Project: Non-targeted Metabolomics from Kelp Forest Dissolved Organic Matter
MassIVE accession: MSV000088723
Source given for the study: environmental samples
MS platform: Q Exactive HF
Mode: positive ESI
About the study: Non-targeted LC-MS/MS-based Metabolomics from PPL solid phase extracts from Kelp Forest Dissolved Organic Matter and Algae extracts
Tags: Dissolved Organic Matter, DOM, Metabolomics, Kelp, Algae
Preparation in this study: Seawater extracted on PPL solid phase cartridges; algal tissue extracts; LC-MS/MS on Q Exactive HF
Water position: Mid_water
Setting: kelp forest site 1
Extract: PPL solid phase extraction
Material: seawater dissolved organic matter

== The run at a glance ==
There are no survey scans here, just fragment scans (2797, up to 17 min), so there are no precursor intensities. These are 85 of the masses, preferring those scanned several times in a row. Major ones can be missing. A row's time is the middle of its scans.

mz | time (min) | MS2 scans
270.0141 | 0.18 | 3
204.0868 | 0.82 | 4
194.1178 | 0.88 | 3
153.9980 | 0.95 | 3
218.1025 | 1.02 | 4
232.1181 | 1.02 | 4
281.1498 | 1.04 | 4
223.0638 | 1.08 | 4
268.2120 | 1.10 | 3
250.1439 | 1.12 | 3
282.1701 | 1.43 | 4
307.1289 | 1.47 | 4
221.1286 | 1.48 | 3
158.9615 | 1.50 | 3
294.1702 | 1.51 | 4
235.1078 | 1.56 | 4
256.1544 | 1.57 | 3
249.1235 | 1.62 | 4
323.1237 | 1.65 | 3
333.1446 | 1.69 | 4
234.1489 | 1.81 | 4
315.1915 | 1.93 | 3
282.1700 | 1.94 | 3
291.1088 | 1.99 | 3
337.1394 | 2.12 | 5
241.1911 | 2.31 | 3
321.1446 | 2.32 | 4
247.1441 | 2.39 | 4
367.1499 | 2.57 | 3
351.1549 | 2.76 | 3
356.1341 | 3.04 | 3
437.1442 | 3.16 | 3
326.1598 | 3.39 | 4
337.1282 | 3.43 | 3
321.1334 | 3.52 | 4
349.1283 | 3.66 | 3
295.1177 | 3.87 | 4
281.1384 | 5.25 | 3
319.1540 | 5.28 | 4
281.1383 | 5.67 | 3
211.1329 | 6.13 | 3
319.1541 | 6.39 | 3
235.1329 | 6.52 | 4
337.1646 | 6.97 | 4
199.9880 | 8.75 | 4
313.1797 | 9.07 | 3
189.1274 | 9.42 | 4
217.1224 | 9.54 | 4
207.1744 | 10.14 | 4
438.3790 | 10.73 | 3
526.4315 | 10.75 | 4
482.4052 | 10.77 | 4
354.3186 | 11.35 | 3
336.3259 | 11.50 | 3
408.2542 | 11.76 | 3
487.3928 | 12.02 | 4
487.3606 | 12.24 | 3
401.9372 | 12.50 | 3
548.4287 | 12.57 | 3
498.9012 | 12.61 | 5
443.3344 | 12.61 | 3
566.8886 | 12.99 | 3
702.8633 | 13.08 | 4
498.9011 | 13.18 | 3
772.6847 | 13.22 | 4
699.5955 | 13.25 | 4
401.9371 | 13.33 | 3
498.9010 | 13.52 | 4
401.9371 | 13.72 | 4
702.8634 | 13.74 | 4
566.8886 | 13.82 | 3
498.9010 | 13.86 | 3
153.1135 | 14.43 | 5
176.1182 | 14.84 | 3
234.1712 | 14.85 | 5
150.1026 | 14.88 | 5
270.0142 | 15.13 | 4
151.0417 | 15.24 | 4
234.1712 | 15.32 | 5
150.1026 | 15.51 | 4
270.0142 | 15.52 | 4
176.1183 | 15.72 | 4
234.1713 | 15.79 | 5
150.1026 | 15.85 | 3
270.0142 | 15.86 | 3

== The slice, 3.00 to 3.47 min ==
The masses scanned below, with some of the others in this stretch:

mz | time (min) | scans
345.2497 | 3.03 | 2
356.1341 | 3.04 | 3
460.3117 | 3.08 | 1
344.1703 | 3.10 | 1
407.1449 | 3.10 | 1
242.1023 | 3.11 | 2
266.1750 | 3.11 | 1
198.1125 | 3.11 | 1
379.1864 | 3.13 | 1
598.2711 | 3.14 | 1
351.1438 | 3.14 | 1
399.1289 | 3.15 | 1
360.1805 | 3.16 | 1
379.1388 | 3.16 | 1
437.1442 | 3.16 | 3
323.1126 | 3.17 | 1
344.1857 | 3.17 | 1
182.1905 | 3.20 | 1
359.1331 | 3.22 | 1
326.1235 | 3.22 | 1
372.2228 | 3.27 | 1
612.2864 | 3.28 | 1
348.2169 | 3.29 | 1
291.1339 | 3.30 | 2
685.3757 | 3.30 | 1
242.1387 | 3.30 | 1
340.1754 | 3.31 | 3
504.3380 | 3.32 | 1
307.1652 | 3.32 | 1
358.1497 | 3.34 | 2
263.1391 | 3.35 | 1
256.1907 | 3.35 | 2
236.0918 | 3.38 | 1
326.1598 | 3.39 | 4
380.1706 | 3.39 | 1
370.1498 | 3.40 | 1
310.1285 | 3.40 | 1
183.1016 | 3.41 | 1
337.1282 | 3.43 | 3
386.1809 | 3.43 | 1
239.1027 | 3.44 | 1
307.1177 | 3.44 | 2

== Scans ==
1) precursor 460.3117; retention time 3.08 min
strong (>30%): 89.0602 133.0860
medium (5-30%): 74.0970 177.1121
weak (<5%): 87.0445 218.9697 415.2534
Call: Best ion formula, uncertain: C20H46NO10+. (p = 0.57).
Assigned peaks: 177.1121 C8H17O4+ | 133.0860 C6H13O3+ | 89.0602 C4H9O2+ | 87.0445 C4H7O2+

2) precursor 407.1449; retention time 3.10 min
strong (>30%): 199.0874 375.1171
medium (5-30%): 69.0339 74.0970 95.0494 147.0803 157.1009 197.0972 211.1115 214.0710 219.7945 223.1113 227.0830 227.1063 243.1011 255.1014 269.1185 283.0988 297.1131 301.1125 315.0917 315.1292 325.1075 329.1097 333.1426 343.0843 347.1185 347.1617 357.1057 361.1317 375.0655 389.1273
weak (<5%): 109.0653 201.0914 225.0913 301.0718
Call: Best ion formula, uncertain: C19H23N2O8+. This ion alone may not settle the call.

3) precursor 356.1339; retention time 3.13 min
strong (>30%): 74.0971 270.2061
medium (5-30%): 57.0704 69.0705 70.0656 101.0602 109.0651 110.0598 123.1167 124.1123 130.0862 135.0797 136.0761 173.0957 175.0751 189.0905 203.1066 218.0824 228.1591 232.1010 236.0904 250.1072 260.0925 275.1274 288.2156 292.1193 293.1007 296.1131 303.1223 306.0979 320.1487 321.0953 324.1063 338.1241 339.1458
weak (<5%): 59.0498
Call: Best ion formula, uncertain: C16H22NO8+. (p = 0.85).
Assigned peaks: 338.1241 C16H20NO7+ (loss of H2O) | 306.0979 C15H16NO6+ | 296.1131 C14H18NO6+ (loss of C2H4O2) | 292.1193 C15H18NO5+ (loss of CH2O2 + H2O) | 260.0925 C14H14NO4+ | 250.1072 C13H16NO4+ | 218.0824 C12H12NO3+ | 203.1066 C13H15O2+ | 175.0751 C11H11O2+ | 173.0957 C12H13O+ | 136.0761 C8H10NO+ | 130.0862 C6H12NO2+ | 124.1123 C8H14N+ | 123.1167 C9H15+ | 110.0598 C6H8NO+ | 109.0651 C7H9O+ | 101.0602 C5H9O2+ | 74.0971 C4H12N+ | 70.0656 C4H8N+ | 69.0705 C5H9+ | 59.0498 C3H7O+ | 57.0704 C4H9+

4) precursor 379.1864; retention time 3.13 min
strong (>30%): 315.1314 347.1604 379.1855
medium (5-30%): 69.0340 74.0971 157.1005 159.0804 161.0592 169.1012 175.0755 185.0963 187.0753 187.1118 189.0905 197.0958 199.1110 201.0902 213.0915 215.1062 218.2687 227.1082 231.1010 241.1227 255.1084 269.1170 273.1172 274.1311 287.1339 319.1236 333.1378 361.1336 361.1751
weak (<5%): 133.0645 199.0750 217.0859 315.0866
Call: Precursor loses CH4O to 347.1604. Small ions: 69.0340 C4H5O+.

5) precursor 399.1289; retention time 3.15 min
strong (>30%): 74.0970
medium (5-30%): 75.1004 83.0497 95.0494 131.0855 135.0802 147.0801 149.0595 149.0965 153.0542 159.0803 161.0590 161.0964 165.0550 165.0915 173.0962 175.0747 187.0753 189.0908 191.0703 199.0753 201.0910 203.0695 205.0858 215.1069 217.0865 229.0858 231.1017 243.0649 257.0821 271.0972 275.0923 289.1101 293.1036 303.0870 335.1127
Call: C18H23O10+; most likely C18H22O10 as [M+H]+. No structure assigned. A better scan would help confirm this. (p = 0.71).
Assigned peaks: 335.1127 C17H19O7+ (loss of CH2O2 + H2O) | 303.0870 C16H15O6+ | 293.1036 C15H17O6+ | 275.0923 C15H15O5+ | 271.0972 C16H15O4+ | 257.0821 C15H13O4+ | 231.1017 C14H15O3+ | 229.0858 C14H13O3+ | 217.0865 C13H13O3+ | 215.1069 C14H15O2+ | 205.0858 C12H13O3+ | 201.0910 C13H13O2+ | 199.0753 C13H11O2+ | 191.0703 C11H11O3+ | 189.0908 C12H13O2+ | 187.0753 C12H11O2+ | 173.0962 C12H13O+ | 165.0915 C10H13O2+ | 165.0550 C9H9O3+ | 161.0964 C11H13O+ | 159.0803 C11H11O+ | 153.0542 C8H9O3+ | 149.0965 C10H13O+ | 149.0595 C9H9O2+ | 147.0801 C10H11O+ | 135.0802 C9H11O+ | 131.0855 C10H11+ | 95.0494 C6H7O+ | 83.0497 C5H7O+

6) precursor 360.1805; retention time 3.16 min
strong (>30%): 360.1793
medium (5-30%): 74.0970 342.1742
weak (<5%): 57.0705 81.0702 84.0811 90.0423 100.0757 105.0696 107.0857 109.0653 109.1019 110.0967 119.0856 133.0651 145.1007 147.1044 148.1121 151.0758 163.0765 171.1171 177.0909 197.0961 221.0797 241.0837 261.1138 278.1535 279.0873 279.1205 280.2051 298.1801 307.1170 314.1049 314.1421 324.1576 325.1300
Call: Ranked ion formulas (unconfirmed): C20H26NO5+, score 0.70. If C20H26NO5+: fragments: 298.1801 C19H24NO2+, 197.0961 C14H13O+, 177.0909 C11H13O2+, 171.1171 C13H15+, 163.0765 C10H11O2+, 151.0758 C9H11O2+, 148.1121 C10H14N+, 145.1007 C11H13+, 133.0651 C9H9O+, 119.0856 C9H11+, 110.0967 C7H12N+, 109.0653 C7H9O+, 107.0857 C8H11+, 105.0696 C8H9+, 100.0757 C5H10NO+, 84.0811 C5H10N+, 81.0702 C6H9+, 74.0970 C4H12N+, 57.0705 C4H9+.

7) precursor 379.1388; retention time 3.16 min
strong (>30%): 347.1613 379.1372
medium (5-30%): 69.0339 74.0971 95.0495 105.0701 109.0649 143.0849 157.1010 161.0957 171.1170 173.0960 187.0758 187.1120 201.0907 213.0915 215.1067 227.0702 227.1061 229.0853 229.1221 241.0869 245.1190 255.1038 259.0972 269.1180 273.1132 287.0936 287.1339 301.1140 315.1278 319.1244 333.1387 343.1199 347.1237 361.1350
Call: C19H23O8+; most likely C19H22O8 as [M+H]+. No structure assigned.

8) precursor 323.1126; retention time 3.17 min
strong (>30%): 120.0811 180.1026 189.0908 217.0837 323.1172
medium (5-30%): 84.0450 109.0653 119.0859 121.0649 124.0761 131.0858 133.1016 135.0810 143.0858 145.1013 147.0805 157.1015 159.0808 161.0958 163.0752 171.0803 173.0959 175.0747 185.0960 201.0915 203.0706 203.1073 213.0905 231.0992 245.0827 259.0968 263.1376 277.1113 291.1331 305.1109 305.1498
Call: Precursor loses CH2O2 + H2O to 259.0968, C6H8O6 to 147.0805. Small ions: 157.1015 C12H13+, 147.0805 C10H11O+, 145.1013 C11H13+, 143.0858 C11H11+, 135.0810 C9H11O+, 133.1016 C10H13+, 131.0858 C10H11+, 124.0761 C7H10NO+, 121.0649 C8H9O+, 120.0811 C8H10N+, 119.0859 C9H11+, 109.0653 C7H9O+, 84.0450 C4H6NO+.

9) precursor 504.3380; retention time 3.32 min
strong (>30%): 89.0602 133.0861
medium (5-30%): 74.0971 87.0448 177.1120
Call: C22H50NO11+; most likely C22H46O11 as [M+NH4]+. No structure assigned. (p = 0.94). Class: Organooxygen compounds.
Assigned peaks: 177.1120 C8H17O4+ | 133.0861 C6H13O3+ | 89.0602 C4H9O2+ | 87.0448 C4H7O2+
Ranked candidates for C22H46O11 [M+NH4]+: CCOCCOCCOCCOCCOCCOCCOCCOCCOCCOCCO 50% | CCC(O)COCCOCCOCCOCCOCCOCCOCCOCCOCCO 4% | other 46%

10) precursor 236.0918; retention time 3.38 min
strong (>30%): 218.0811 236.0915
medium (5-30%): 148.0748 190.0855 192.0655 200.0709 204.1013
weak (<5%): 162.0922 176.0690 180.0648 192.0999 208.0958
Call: The ion is C12H14NO4+. (p = 1.00).
Assigned peaks: 236.0915 C12H14NO4+ precursor | 218.0811 C12H12NO3+ (loss of H2O) | 200.0709 C12H10NO2+ (loss of 2 H2O) | 192.0655 C10H10NO3+ (loss of C2H4O)

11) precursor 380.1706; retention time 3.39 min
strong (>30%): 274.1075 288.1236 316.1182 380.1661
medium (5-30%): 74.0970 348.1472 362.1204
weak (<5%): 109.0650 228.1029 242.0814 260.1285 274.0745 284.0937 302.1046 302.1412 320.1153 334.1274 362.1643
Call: The ion is C19H26NO7+. (p = 0.96).
Assigned peaks: 316.1182 C17H18NO5+ | 288.1236 C16H18NO4+ (loss of C3H8O3) | 274.1075 C15H16NO4+ | 260.1285 C15H18NO3+ | 228.1029 C14H14NO2+ | 74.0970 C4H12N+

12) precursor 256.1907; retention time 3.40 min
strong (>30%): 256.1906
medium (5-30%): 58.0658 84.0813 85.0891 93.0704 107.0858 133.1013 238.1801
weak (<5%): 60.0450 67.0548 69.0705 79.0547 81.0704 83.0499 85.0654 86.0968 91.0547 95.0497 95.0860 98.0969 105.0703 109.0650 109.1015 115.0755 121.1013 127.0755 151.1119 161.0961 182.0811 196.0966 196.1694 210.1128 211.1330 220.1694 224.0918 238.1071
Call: The ion is C14H26NO3+. (p = 0.99).
Assigned peaks: 256.1906 C14H26NO3+ precursor | 238.1801 C14H24NO2+ (loss of H2O) | 220.1694 C14H22NO+ (loss of 2 H2O) | 211.1330 C12H19O3+ (loss of C2H7N) | 196.1694 C12H22NO+ (loss of C2H4O2) | 161.0961 C11H13O+ | 151.1119 C10H15O+ | 133.1013 C10H13+ | 127.0755 C7H11O2+ | 121.1013 C9H13+ | 115.0755 C6H11O2+ | 109.1015 C8H13+ | 109.0650 C7H9O+ | 107.0858 C8H11+ | 105.0703 C8H9+ | 98.0969 C6H12N+ | 95.0860 C7H11+ | 95.0497 C6H7O+ | 93.0704 C7H9+ | 91.0547 C7H7+ | 86.0968 C5H12N+ | 85.0654 C5H9O+ | 84.0813 C5H10N+ | 83.0499 C5H7O+ | 81.0704 C6H9+ | 79.0547 C6H7+ | 69.0705 C5H9+ | 67.0548 C5H7+ | 60.0450 C2H6NO+ | 58.0658 C3H8N+

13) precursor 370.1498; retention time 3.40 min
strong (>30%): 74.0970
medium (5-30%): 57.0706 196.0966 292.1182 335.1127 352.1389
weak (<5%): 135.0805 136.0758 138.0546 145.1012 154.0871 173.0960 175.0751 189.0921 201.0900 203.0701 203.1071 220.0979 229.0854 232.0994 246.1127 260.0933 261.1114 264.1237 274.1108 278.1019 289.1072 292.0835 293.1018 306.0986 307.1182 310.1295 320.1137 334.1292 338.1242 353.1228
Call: Best ion formula, uncertain: C17H24NO8+. (p = 0.81).
Assigned peaks: 338.1242 C16H20NO7+ (loss of CH4O) | 335.1127 C17H19O7+ (loss of H2O + NH3) | 310.1295 C15H20NO6+ (loss of C2H4O2) | 307.1182 C16H19O6+ (loss of CH5NO2) | 292.1182 C15H18NO5+ (loss of C2H6O3) | 289.1072 C16H17O5+ | 260.0933 C14H14NO4+ | 246.1127 C14H16NO3+ | 220.0979 C12H14NO3+ | 203.1071 C13H15O2+ | 196.0966 C10H14NO3+ | 74.0970 C4H12N+ | 57.0706 C4H9+

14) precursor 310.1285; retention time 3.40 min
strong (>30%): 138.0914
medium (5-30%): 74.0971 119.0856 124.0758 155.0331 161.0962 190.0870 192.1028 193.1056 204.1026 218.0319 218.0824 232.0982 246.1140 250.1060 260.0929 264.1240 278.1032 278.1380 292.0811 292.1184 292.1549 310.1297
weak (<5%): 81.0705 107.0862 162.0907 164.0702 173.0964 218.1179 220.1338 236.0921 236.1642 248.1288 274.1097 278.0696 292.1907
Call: The ion is C15H20NO6+. (p = 0.99).
Assigned peaks: 310.1297 C15H20NO6+ precursor | 292.1184 C15H18NO5+ (loss of H2O) | 278.1032 C14H16NO5+ (loss of CH4O) | 264.1240 C14H18NO4+ (loss of CH2O2) | 260.0929 C14H14NO4+ | 248.1288 C14H18NO3+ (loss of CH2O3) | 246.1140 C14H16NO3+ (loss of CH2O2 + H2O) | 232.0982 C13H14NO3+ (loss of C2H6O3) | 218.1179 C13H16NO2+ (loss of C2H4O4) | 218.0824 C12H12NO3+ (loss of C3H8O3) | 204.1026 C12H14NO2+ | 192.1028 C11H14NO2+ | 190.0870 C11H12NO2+ | 173.0964 C12H13O+ | 164.0702 C9H10NO2+ | 161.0962 C11H13O+ | 138.0914 C8H12NO+ | 124.0758 C7H10NO+ | 119.0856 C9H11+ | 107.0862 C8H11+ | 81.0705 C6H9+ | 74.0971 C4H12N+

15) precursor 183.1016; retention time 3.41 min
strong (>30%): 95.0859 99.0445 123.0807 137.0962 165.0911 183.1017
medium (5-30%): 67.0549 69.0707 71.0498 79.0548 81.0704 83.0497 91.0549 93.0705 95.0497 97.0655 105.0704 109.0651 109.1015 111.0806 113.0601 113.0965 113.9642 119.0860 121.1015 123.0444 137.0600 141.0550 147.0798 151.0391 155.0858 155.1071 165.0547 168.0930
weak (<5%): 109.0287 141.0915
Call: The ion is C10H15O3+. (p = 0.97).
Assigned peaks: 183.1017 C10H15O3+ precursor | 165.0911 C10H13O2+ (loss of H2O) | 155.1071 C9H15O2+ (loss of CO) | 141.0915 C8H13O2+ (loss of C2H2O) | 141.0550 C7H9O3+ (loss of C3H6) | 137.0962 C9H13O+ (loss of CH2O2) | 137.0600 C8H9O2+ (loss of C2H6O) | 123.0807 C8H11O+ (loss of C2H4O2) | 123.0444 C7H7O2+ (loss of C3H8O) | 121.1015 C9H13+ (loss of CH2O3) | 119.0860 C9H11+ (loss of CH2O2 + H2O) | 113.0965 C7H13O+ (loss of C3H2O2) | 113.0601 C6H9O2+ (loss of C4H6O) | 111.0806 C7H11O+ (loss of C3H4O2) | 109.1015 C8H13+ (loss of C2H2O3) | 109.0651 C7H9O+ (loss of C3H6O2) | 109.0287 C6H5O2+ (loss of C4H10O) | 105.0704 C8H9+ (loss of C2H6O3) | 99.0445 C5H7O2+ (loss of C5H8O) | 97.0655 C6H9O+ (loss of C4H6O2) | 95.0859 C7H11+ (loss of C3H4O3) | 95.0497 C6H7O+ (loss of C4H8O2) | 93.0705 C7H9+ (loss of C3H6O3) | 91.0549 C7H7+ (loss of C3H8O3) | 83.0497 C5H7O+ | 81.0704 C6H9+ | 79.0548 C6H7+ | 71.0498 C4H7O+ | 69.0707 C5H9+ | 67.0549 C5H7+

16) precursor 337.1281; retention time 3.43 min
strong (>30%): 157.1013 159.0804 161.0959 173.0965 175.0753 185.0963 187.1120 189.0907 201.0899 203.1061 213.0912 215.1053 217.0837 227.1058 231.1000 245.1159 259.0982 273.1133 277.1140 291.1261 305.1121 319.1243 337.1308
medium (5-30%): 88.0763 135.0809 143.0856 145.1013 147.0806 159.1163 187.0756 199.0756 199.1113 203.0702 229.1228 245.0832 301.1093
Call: The ion is C17H21O7+. (p = 0.93).
Assigned peaks: 337.1308 C17H21O7+ precursor | 273.1133 C16H17O4+ (loss of CH2O2 + H2O) | 229.1228 C15H17O2+ | 213.0912 C14H13O2+ | 203.0702 C12H11O3+ | 199.0756 C13H11O2+ | 189.0907 C12H13O2+ | 187.1120 C13H15O+ | 187.0756 C12H11O2+ | 185.0963 C13H13O+ | 175.0753 C11H11O2+ | 173.0965 C12H13O+ | 161.0959 C11H13O+ | 159.1163 C12H15+ | 159.0804 C11H11O+ | 157.1013 C12H13+ | 147.0806 C10H11O+ | 145.1013 C11H13+ | 143.0856 C11H11+ | 135.0809 C9H11O+

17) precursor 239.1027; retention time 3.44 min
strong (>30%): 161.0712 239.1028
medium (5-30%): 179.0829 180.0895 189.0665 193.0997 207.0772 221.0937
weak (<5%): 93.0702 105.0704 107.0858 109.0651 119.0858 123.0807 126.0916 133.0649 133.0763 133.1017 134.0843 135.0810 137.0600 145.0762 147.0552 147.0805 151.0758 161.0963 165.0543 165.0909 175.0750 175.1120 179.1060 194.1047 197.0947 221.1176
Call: C11H15N2O4+; most likely C11H14N2O4 as [M+H]+. No structure assigned. (p = 0.96).
Assigned peaks: 239.1028 C11H15N2O4+ precursor | 221.0937 C11H13N2O3+ (loss of H2O) | 207.0772 C10H11N2O3+ (loss of CH4O) | 194.1047 C10H14N2O2+• | 189.0665 C10H9N2O2+ | 180.0895 C9H12N2O2+• | 179.0829 C9H11N2O2+ (loss of C2H4O2) | 165.0909 C10H13O2+ (loss of CH2N2O2) | 161.0712 C9H9N2O+ (loss of C2H6O3) | 151.0758 C9H11O2+ (loss of C2H4N2O2) | 147.0805 C10H11O+ (loss of CH4N2O3) | 147.0552 C8H7N2O+ (loss of C3H8O3) | 133.1017 C10H13+ | 133.0763 C8H9N2+ | 133.0649 C9H9O+ | 126.0916 C7H12NO+ | 119.0858 C9H11+ | 107.0858 C8H11+ | 105.0704 C8H9+
Ranked candidates for C11H14N2O4 [M+H]+: 3-[5-(3-methoxy-3-oxopropyl)pyrazin-2-yl]propanoic acid, COC(=O)CCc1cnc(CCC(=O)O)cn1 17% | other 83%

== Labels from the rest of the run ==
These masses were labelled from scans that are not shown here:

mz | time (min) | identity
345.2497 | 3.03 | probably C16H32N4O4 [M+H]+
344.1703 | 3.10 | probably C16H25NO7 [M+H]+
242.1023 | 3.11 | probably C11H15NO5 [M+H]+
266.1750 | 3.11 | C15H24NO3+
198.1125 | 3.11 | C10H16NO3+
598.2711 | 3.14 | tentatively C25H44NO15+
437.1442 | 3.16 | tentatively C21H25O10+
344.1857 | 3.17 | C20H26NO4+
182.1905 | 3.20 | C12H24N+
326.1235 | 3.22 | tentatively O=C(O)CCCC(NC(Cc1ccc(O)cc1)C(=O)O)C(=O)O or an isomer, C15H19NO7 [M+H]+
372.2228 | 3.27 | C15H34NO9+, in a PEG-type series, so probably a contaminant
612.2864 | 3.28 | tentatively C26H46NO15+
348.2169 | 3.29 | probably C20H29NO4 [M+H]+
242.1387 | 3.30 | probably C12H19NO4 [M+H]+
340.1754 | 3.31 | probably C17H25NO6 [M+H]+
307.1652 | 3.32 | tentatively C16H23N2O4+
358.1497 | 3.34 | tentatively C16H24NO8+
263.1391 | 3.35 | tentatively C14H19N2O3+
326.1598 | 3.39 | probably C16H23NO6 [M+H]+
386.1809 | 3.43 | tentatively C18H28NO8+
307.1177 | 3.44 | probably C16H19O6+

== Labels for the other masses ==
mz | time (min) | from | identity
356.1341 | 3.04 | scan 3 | tentatively C16H22NO8+
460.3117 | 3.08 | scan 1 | tentatively C20H46NO10+, in a PEG-type series, so probably a contaminant
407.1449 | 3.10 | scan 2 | tentatively C19H23N2O8+
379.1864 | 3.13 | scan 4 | unknown
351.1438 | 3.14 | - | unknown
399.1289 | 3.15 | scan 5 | probably C18H22O10 [M+H]+
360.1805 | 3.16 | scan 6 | unknown
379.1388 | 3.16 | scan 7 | probably C19H22O8 [M+H]+
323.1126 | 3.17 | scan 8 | unknown
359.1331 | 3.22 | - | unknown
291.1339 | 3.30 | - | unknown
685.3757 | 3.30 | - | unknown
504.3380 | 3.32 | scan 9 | probably C22H46O11 [M+NH4]+, in a PEG-type series, so probably a contaminant
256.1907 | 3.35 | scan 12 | C14H26NO3+
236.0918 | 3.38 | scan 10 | C12H14NO4+
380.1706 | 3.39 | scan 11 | C19H26NO7+
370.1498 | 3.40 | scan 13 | tentatively C17H24NO8+
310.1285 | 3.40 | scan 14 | C15H20NO6+
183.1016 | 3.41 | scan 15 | C10H15O3+
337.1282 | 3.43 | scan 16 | C17H21O7+
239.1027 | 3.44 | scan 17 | probably C11H14N2O4 [M+H]+